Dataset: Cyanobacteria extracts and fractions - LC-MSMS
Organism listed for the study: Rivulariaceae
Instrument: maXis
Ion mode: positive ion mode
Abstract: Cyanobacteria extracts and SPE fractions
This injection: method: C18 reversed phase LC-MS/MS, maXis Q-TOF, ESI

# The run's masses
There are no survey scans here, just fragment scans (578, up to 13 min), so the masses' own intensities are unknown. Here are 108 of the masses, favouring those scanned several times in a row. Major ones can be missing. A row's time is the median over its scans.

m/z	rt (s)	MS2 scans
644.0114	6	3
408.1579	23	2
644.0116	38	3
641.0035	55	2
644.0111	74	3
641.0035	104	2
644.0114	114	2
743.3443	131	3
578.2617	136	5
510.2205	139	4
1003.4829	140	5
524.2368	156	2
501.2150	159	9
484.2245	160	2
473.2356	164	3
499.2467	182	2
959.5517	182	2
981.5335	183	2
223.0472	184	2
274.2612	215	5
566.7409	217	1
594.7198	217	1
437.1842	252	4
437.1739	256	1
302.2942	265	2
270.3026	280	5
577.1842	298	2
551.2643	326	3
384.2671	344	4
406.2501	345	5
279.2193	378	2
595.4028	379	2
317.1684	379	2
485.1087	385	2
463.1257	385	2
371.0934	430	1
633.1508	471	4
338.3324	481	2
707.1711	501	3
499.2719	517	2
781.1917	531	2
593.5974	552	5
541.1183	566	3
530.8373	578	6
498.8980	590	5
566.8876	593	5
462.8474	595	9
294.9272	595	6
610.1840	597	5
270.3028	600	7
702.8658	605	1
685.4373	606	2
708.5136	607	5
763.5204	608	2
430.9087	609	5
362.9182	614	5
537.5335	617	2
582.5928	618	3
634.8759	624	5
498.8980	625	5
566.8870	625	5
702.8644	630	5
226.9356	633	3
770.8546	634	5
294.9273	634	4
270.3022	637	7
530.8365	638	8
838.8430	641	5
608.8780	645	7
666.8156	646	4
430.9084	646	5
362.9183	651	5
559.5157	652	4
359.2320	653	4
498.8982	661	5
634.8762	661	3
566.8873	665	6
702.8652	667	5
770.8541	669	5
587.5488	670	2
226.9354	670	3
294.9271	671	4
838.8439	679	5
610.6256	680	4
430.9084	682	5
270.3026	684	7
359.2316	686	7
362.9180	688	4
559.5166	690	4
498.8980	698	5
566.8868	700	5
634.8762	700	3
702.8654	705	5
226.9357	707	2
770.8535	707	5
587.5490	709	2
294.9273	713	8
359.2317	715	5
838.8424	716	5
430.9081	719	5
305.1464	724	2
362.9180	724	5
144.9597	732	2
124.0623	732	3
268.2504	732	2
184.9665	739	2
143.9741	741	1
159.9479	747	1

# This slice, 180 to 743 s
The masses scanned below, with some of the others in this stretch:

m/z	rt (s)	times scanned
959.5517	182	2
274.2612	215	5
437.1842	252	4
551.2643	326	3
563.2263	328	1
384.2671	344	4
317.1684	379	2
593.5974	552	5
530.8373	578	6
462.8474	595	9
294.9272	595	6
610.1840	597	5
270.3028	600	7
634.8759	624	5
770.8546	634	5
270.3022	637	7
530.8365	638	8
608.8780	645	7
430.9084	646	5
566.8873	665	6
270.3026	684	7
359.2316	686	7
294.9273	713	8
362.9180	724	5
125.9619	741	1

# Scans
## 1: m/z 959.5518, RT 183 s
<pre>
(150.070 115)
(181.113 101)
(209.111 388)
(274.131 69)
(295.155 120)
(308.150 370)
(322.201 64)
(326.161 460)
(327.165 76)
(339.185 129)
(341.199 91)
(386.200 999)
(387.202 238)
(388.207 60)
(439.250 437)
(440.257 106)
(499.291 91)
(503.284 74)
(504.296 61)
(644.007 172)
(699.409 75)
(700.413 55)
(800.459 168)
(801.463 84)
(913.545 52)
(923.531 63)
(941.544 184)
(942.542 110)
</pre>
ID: Ion formula probably C47H75N8O13+. (p = 0.53).
Peak assignments:
  913.545 C46H73N8O11+ (CH2O2 lost)

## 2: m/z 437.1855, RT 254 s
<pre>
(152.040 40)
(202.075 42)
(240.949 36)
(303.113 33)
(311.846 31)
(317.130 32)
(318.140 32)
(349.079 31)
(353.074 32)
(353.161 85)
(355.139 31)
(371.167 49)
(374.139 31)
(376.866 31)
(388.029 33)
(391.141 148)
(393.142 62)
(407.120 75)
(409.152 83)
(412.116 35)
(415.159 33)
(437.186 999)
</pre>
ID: Neutral losses: C2H4 to 409.152, C2H6O to 391.141.

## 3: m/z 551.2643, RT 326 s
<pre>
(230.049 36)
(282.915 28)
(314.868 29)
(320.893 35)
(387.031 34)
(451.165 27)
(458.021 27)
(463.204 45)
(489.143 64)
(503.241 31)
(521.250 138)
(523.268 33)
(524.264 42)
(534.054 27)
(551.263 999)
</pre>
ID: Neutral losses: CO to 523.268, CH2O to 521.250.

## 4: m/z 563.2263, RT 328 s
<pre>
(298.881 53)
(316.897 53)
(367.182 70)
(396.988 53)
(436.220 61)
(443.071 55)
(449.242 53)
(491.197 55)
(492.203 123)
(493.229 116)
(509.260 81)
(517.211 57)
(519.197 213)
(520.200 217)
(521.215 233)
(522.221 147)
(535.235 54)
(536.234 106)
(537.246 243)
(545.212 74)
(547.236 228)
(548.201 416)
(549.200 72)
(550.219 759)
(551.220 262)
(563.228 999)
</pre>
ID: Ranked ion formulas (unconfirmed): C27H34F2N4O5P+ 0.10.

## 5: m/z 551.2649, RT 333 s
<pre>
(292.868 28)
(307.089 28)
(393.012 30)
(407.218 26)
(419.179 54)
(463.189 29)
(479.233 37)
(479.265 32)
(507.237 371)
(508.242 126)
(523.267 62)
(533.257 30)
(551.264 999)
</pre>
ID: Ion formula probably C30H40NaO8+.

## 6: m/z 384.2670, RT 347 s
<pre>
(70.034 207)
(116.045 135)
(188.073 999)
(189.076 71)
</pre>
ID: Ion formula probably C23H34N3O2+. Some main peaks are unassigned, so the spectrum may be mixed.

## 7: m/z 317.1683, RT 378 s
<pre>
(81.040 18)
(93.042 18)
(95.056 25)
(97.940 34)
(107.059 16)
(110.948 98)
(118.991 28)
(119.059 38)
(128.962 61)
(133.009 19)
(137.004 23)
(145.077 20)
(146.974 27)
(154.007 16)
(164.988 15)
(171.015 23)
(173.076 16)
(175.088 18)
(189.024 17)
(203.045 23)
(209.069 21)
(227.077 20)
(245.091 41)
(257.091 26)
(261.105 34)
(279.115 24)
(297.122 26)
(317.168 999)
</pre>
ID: Neutral losses: C4H8 to 261.105.

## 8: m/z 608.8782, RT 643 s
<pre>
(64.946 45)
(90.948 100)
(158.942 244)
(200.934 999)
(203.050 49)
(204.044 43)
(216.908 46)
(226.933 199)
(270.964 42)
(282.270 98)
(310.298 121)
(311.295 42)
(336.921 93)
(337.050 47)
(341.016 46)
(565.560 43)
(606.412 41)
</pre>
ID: Likely inorganic or metal-containing ion. (p = 0.80)

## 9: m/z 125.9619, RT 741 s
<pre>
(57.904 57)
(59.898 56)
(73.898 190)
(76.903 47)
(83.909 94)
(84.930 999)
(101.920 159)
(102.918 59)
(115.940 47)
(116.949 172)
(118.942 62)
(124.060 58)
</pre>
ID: Likely inorganic or metal-containing ion. (p = 0.80)

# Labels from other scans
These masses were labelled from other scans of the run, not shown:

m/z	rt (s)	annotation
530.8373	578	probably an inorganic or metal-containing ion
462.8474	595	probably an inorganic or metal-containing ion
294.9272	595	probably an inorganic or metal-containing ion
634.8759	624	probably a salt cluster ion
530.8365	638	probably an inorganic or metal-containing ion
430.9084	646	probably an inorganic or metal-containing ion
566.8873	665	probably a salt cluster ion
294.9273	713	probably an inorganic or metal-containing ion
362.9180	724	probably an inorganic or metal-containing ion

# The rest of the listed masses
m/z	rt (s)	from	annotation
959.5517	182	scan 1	tentatively C47H75N8O13+
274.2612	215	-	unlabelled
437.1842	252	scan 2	unlabelled
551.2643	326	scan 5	tentatively C30H40NaO8+
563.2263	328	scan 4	unlabelled
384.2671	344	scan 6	tentatively C23H34N3O2+ (the spectrum may be mixed)
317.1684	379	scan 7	unlabelled
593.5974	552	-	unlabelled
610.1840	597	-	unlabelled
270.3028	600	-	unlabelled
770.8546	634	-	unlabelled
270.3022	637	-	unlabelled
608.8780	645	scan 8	probably an inorganic or metal-containing ion
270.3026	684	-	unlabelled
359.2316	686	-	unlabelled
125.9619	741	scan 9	probably an inorganic or metal-containing ion